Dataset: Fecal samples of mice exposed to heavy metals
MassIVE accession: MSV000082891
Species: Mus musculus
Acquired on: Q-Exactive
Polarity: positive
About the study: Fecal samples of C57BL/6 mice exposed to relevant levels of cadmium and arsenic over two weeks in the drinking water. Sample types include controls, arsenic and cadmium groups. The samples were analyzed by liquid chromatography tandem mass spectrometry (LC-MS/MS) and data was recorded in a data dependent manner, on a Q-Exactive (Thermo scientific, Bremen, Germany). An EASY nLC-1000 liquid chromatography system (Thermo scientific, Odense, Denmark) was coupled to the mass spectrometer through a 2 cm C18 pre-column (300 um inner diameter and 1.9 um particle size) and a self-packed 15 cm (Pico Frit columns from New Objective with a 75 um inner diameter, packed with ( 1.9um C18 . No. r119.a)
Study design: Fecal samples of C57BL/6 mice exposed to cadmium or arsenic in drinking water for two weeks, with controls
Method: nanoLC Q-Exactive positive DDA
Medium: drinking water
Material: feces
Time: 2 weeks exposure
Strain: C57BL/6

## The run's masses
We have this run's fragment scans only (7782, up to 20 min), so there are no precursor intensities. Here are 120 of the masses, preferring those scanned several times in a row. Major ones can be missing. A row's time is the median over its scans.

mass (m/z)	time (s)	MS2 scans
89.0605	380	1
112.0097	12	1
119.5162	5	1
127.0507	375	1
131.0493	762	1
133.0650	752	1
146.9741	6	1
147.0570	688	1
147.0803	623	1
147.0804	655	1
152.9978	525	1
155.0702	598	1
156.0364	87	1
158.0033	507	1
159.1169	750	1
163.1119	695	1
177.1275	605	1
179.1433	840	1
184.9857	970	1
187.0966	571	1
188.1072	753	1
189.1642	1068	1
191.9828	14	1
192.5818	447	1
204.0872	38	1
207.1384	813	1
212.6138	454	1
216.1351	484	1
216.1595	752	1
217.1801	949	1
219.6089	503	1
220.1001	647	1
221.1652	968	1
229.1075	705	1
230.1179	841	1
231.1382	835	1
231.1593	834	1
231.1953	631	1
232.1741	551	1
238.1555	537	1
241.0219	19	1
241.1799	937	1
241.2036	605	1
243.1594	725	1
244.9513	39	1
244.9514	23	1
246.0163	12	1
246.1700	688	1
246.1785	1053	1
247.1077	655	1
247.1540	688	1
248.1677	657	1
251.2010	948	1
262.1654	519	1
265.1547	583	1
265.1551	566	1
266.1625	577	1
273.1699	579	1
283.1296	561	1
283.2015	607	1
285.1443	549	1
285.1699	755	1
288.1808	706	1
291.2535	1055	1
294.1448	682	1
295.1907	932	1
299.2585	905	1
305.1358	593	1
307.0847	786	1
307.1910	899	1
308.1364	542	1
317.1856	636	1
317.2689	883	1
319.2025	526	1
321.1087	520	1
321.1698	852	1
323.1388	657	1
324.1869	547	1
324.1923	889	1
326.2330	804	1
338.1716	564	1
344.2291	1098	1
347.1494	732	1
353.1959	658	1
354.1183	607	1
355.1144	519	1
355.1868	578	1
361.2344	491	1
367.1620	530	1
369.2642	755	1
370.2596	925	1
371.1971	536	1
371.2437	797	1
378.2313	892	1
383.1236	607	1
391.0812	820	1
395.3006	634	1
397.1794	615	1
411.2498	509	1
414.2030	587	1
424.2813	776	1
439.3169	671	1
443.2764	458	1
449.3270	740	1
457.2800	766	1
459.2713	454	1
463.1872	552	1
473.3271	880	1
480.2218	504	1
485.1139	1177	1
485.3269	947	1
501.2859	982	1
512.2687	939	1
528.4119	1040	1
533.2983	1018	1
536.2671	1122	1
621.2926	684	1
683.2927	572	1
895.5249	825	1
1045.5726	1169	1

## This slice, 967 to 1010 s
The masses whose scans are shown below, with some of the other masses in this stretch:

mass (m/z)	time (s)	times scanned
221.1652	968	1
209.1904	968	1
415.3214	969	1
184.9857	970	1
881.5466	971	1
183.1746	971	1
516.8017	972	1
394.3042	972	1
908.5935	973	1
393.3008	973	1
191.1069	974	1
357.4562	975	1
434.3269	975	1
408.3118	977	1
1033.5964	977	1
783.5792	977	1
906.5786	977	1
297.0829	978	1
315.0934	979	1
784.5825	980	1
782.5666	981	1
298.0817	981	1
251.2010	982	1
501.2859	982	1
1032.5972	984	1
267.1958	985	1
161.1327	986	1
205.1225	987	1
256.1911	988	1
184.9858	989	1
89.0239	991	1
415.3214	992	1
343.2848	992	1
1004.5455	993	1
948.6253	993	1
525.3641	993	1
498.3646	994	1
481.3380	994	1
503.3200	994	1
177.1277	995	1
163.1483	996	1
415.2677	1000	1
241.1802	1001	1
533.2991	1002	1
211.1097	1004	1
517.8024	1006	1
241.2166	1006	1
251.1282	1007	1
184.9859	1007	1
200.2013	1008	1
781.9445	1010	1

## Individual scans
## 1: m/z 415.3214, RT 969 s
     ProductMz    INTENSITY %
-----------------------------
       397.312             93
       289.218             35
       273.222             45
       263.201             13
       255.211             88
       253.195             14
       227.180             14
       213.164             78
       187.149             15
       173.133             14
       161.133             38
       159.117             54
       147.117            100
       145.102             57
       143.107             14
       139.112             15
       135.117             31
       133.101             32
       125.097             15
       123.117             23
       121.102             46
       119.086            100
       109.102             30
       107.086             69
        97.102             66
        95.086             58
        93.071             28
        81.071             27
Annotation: [M+H-2H2O]+ of C27H46O5; probably trihydroxycholestanoic acid, CC(CCCC(C)C1CCC2C3C(O)CC4CC(O)CCC4(C)C3CC(O)C12C)C(=O)O or a near isomer. Confidence 0.80.
Peaks:
397.312 C27H41O2+
289.218 C19H29O2+
273.222 C19H29O+
263.201 C17H27O2+
255.211 C19H27+
253.195 C19H25+
227.180 C17H23+
213.164 C16H21+
187.149 C14H19+
173.133 C13H17+
161.133 C12H17+
159.117 C12H15+
147.117 C11H15+
145.102 C11H13+
143.107 C8H15O2+
139.112 C9H15O+
135.117 C10H15+
133.101 C10H13+
125.097 C8H13O+
123.117 C9H15+
121.102 C9H13+
119.086 C9H11+
109.102 C8H13+
107.086 C8H11+
97.102 C7H13+
95.086 C7H11+
93.071 C7H9+
81.071 C6H9+
Ranked candidates for C27H46O5 [M+H-2H2O]+:
trihydroxycholestanoic acid, CC(CCCC(C)C1CCC2C3C(O)CC4CC(O)CCC4(C)C3CC(O)C12C)C(=O)O (0.12)
CC(CCCC(C)C1CC(O)C2C3C(O)CC4CC(O)CCC4(C)C3CCC12C)C(=O)O (0.06)
CCC1C(O)C2C(CC(O)C3(C)C(C(C)CC(C)C(=O)O)CCC23)C2(C)CCC(O)CC12 (0.04)
something else (0.78)

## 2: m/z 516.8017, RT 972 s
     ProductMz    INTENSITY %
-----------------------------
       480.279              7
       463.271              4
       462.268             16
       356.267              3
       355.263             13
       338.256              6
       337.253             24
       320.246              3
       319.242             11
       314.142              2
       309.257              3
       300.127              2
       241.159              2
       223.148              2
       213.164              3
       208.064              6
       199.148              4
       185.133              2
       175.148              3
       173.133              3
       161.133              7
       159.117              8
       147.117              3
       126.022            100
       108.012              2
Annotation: By mass alone: 161.133 C12H17+, 159.117 C12H15+. No formula scored well. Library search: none.

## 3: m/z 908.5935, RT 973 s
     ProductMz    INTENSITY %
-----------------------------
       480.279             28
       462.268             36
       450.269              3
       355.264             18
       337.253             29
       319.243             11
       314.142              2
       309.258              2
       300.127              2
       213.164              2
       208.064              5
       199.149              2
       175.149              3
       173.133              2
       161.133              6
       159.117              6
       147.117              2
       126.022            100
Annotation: By mass alone: 161.133 C12H17+, 159.117 C12H15+. No formula scored well. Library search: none.

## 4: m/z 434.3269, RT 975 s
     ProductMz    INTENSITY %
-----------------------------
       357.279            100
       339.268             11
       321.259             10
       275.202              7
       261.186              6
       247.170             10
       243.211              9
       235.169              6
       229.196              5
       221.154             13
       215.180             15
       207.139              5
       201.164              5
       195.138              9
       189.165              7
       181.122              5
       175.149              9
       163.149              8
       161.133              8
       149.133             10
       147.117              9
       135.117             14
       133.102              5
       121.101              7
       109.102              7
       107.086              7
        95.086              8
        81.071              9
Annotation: Best ion formula, uncertain: C26H44NO4+. Confidence 0.53.
Peaks:
357.279 C24H37O2+
321.259 C24H33+
275.202 C18H27O2+
261.186 C17H25O2+
247.170 C16H23O2+
243.211 C18H27+
235.169 C15H23O2+
229.196 C17H25+
221.154 C14H21O2+
215.180 C16H23+
207.139 C13H19O2+
201.164 C15H21+
195.138 C12H19O2+
189.165 C14H21+
181.122 C11H17O2+
175.149 C13H19+
163.149 C12H19+
161.133 C12H17+
149.133 C11H17+
147.117 C11H15+
135.117 C10H15+
133.102 C10H13+
121.101 C9H13+
109.102 C8H13+
107.086 C8H11+
95.086 C7H11+
81.071 C6H9+

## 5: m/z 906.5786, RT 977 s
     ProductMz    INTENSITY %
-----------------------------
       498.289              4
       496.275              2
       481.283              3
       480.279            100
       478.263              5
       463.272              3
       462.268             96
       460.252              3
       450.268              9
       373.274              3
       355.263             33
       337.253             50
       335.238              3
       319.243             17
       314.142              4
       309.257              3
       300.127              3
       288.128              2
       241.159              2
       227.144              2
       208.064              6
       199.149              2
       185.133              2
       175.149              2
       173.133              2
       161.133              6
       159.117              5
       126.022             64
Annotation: Ion C50H84NO11S+, likely [M+H]+ of C50H83NO11S; structure open. Confidence 0.90. Class: Steroids and steroid derivatives.
Peaks:
462.268 C26H40NO4S+
355.263 C24H35O2+
337.253 C24H33O+
319.243 C24H31+
208.064 C7H14NO4S+
161.133 C12H17+
159.117 C12H15+
126.022 C2H8NO3S+

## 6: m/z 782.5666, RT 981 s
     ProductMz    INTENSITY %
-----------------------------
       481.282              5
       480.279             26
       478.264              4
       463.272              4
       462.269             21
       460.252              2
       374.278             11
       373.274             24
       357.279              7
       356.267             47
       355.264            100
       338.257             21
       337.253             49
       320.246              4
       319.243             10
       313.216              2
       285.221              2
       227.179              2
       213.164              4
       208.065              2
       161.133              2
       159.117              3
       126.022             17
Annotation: Ion formula C48H77O8+; adduct and structure open. The selected precursor is its M+1 isotope peak. Confidence 0.98.

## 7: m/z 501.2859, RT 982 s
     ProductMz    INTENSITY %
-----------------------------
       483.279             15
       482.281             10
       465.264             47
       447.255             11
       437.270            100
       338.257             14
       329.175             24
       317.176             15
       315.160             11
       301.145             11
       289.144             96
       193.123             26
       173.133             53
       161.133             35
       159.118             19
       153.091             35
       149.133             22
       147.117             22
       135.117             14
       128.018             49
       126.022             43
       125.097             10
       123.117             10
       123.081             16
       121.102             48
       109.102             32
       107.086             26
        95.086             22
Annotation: Level 4: C29H41O7+.
Peaks:
465.264 C29H37O5+
447.255 C29H35O4+
437.270 C28H37O4+
329.175 C20H25O4+
317.176 C19H25O4+
315.160 C19H23O4+
301.145 C18H21O4+
289.144 C17H21O4+
193.123 C12H17O2+
173.133 C13H17+
161.133 C12H17+
159.118 C12H15+
153.091 C9H13O2+
149.133 C11H17+
147.117 C11H15+
135.117 C10H15+
125.097 C8H13O+
123.117 C9H15+
123.081 C8H11O+
121.102 C9H13+
109.102 C8H13+
107.086 C8H11+
95.086 C7H11+

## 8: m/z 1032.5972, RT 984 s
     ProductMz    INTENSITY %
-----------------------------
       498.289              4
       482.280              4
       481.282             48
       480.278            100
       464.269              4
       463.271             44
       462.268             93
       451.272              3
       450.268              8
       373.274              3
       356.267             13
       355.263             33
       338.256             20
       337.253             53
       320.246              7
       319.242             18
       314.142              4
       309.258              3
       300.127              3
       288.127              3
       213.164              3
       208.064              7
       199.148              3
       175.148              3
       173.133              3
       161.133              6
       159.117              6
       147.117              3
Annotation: Ion formula C52H91N2O14S2+; adduct and structure open. The selected precursor is its M+1 isotope peak. Confidence 0.98.

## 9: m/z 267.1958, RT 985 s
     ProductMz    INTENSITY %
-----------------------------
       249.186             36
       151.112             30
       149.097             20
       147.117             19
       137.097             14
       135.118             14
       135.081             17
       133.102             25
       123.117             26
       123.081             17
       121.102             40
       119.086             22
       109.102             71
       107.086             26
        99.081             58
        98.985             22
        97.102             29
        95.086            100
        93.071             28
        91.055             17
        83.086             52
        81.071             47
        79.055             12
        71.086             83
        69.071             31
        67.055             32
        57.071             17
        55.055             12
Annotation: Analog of FA 18:3;O; mass difference -28.0313, -C2H4. (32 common, 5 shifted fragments) That gives C16H26O3 ([M+H]+). Most simply C2H4 fewer (chain two carbons shorter), position undetermined. The link is tentative.
Peaks:
249.186 C16H25O2+
151.112 C10H15O+
147.117 C11H15+
137.097 C9H13O+
135.118 C10H15+
135.081 C9H11O+
133.102 C10H13+
123.117 C9H15+
123.081 C8H11O+
121.102 C9H13+
119.086 C9H11+
109.102 C8H13+
107.086 C8H11+
99.081 C6H11O+
97.102 C7H13+
95.086 C7H11+
93.071 C7H9+
91.055 C7H7+
83.086 C6H11+
81.071 C6H9+
79.055 C6H7+
71.086 C5H11+
69.071 C5H9+
67.055 C5H7+
57.071 C4H9+
55.055 C4H7+

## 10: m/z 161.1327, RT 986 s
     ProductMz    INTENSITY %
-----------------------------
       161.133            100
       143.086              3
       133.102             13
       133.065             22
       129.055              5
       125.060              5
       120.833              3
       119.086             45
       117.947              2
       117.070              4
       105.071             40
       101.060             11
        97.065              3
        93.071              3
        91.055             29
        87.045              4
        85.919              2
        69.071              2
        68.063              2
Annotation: Ion formula C12H17+; adduct and structure open. Confidence 1.00.
Peaks:
161.133 C12H17+ (precursor)
133.102 C10H13+
119.086 C9H11+
117.070 C9H9+
105.071 C8H9+
93.071 C7H9+
91.055 C7H7+
69.071 C5H9+
Ranked candidates for C12H18O [M+H-H2O]+:
Propofol, CC(C)c1cccc(C(C)C)c1O (0.18)
p-Hydroxydiisopropylbenzene, CC(C)c1ccc(C(C)(C)O)cc1 (0.04)
something else (0.78)

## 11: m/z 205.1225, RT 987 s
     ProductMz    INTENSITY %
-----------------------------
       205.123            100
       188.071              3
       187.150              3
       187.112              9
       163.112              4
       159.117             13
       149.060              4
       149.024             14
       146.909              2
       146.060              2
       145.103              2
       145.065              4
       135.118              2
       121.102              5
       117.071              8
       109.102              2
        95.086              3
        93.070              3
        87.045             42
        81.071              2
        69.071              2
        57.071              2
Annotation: Ion formula C13H17O2+; adduct and structure open. Confidence 0.99.
Peaks:
205.123 C13H17O2+ (precursor)
187.112 C13H15O+
163.112 C11H15O+
159.117 C12H15+
149.060 C9H9O2+
145.103 C11H13+
145.065 C10H9O+
135.118 C10H15+
121.102 C9H13+
117.071 C9H9+
109.102 C8H13+
95.086 C7H11+
93.070 C7H9+
87.045 C4H7O2+
81.071 C6H9+
69.071 C5H9+
57.071 C4H9+

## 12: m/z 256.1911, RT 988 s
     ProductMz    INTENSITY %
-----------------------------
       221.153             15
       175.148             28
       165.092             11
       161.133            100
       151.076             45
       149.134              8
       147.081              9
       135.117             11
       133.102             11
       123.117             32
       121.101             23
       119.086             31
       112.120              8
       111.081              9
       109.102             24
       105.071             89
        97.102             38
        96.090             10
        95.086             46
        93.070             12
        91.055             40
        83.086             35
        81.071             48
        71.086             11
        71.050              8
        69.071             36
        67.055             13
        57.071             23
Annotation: Ion C14H26NO3+, likely [M+NH4]+ of C14H22O3; structure open. Confidence 0.98.
Peaks:
175.148 C13H19+
161.133 C12H17+
149.134 C11H17+
135.117 C10H15+
133.102 C10H13+
123.117 C9H15+
121.101 C9H13+
119.086 C9H11+
111.081 C7H11O+
109.102 C8H13+
105.071 C8H9+
97.102 C7H13+
95.086 C7H11+
93.070 C7H9+
91.055 C7H7+
83.086 C6H11+
81.071 C6H9+
71.086 C5H11+
71.050 C4H7O+
69.071 C5H9+
67.055 C5H7+
57.071 C4H9+

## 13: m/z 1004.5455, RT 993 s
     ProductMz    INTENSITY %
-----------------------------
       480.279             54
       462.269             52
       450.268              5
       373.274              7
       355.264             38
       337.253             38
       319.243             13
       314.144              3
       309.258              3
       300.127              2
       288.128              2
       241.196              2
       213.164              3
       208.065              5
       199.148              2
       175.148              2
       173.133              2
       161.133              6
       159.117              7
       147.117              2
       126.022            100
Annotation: By mass alone: 161.133 C12H17+, 159.117 C12H15+. No formula scored well. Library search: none.

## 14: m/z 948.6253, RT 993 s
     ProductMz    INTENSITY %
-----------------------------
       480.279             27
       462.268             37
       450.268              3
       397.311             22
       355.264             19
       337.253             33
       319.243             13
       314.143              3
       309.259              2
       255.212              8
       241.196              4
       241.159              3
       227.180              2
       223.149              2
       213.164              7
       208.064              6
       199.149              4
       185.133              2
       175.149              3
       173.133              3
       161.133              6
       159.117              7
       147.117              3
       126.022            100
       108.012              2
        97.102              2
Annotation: By mass alone: 161.133 C12H17+, 159.117 C12H15+. No formula scored well. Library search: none.

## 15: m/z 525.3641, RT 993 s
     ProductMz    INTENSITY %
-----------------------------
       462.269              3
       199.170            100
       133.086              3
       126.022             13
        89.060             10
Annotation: Best ion formula, uncertain: C26H53O10+. Confidence 0.77.
Peaks:
199.170 C12H23O2+
89.060 C4H9O2+

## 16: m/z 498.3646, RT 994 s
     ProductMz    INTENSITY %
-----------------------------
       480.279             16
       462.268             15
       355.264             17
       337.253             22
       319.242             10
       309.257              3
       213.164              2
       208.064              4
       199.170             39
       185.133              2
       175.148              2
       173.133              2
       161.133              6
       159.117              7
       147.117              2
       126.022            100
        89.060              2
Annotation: Ion formula C24H52NO9+; adduct and structure open. A better scan would help confirm this. Much of the strong signal is not assigned to this ion.

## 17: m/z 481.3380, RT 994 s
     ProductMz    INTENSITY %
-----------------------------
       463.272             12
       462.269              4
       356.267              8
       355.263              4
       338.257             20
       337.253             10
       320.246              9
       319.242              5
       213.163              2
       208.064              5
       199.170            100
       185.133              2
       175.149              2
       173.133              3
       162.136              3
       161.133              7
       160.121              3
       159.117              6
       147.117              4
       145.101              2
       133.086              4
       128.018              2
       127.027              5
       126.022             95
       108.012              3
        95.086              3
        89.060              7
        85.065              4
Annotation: By mass alone: 161.133 C12H17+, 159.117 C12H15+, 89.060 C4H9O2+. No formula scored well. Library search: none.

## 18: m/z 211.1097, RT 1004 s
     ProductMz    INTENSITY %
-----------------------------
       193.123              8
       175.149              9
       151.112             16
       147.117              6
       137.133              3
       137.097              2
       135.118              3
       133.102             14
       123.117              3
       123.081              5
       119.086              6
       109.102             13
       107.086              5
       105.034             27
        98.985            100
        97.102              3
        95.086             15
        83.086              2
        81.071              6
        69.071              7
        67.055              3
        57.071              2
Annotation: [M+H]+ of C8H19O4P; a weak lead is Di-n-butyl phosphate, CCCCOP(=O)(O)OCCCC or something close to it. Confidence 0.52.
Peaks:
123.081 C8H11O+
109.102 C8H13+
107.086 C8H11+
98.985 H4O4P+
95.086 C7H11+
81.071 C6H9+
69.071 C5H9+
Ranked candidates for C8H19O4P [M+H]+:
Di-n-butyl phosphate, CCCCOP(=O)(O)OCCCC (0.37)
something else (0.63)

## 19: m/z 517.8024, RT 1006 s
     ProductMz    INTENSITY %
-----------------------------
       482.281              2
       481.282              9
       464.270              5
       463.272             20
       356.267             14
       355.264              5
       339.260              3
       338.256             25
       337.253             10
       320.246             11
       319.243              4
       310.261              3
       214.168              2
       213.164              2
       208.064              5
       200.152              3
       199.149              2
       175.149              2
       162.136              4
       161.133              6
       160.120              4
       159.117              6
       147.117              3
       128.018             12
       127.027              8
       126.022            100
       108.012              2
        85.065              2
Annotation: By mass alone: 161.133 C12H17+, 159.117 C12H15+. No formula scored well. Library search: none.

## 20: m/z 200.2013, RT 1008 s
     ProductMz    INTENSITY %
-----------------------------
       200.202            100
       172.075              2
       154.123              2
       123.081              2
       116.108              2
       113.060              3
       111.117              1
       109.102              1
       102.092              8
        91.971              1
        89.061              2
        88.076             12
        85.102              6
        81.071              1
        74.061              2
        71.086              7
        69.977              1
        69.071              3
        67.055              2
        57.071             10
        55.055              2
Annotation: [M+H]+ of C12H25NO; probably Dodecanamide, CCCCCCCCCCCC(N)=O or a near isomer. Confidence 0.73. Class: Fatty Acyls.
Peaks:
200.202 C12H26NO+ (precursor)
116.108 C6H14NO+
111.117 C8H15+
109.102 C8H13+
102.092 C5H12NO+
88.076 C4H10NO+
85.102 C6H13+
81.071 C6H9+
74.061 C3H8NO+
71.086 C5H11+
69.071 C5H9+
67.055 C5H7+
57.071 C4H9+
55.055 C4H7+

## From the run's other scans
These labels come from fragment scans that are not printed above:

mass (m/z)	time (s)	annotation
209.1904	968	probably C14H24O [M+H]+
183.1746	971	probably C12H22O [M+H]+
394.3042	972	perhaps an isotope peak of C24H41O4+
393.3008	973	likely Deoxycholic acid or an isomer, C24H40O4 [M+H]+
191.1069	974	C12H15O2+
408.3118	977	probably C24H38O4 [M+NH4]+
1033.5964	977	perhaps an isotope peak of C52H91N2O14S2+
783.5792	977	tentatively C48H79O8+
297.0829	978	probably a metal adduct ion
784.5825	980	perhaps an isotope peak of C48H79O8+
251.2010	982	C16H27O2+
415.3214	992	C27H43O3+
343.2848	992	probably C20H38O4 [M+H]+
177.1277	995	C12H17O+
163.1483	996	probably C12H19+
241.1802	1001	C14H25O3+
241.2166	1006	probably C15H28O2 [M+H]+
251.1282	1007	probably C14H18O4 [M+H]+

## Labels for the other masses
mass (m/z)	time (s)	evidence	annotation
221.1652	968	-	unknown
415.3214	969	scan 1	likely trihydroxycholestanoic acid or an isomer, C27H46O5 [M+H-2H2O]+
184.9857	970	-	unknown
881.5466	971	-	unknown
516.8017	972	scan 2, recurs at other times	unknown (perhaps background, or a peak's tail)
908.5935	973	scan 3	unknown
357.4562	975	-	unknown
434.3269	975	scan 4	tentatively C26H44NO4+
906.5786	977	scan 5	probably C50H83NO11S [M+H]+
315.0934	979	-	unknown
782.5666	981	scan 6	perhaps an isotope peak of C48H77O8+
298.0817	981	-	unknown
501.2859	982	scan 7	C29H41O7+
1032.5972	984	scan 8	perhaps an isotope peak of C52H91N2O14S2+
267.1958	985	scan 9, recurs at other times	probably C16H26O3 [M+H]+ (perhaps background, or a peak's tail)
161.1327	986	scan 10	C12H17+
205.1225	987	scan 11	C13H17O2+
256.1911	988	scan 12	probably C14H22O3 [M+NH4]+
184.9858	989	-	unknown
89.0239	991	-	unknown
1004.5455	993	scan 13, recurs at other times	unknown (perhaps background, or a peak's tail)
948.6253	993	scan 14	unknown
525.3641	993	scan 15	tentatively C26H53O10+
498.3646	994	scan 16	probably C24H52NO9+ (the spectrum may be mixed)
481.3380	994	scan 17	unknown
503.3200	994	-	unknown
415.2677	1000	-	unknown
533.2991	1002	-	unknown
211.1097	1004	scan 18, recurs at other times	tentatively Di-n-butyl phosphate or an isomer, C8H19O4P [M+H]+, usually a lab contaminant (perhaps background, or a peak's tail)
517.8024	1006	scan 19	unknown
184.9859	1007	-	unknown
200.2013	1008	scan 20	likely Dodecanamide or an isomer, C12H25NO [M+H]+, usually a lab contaminant
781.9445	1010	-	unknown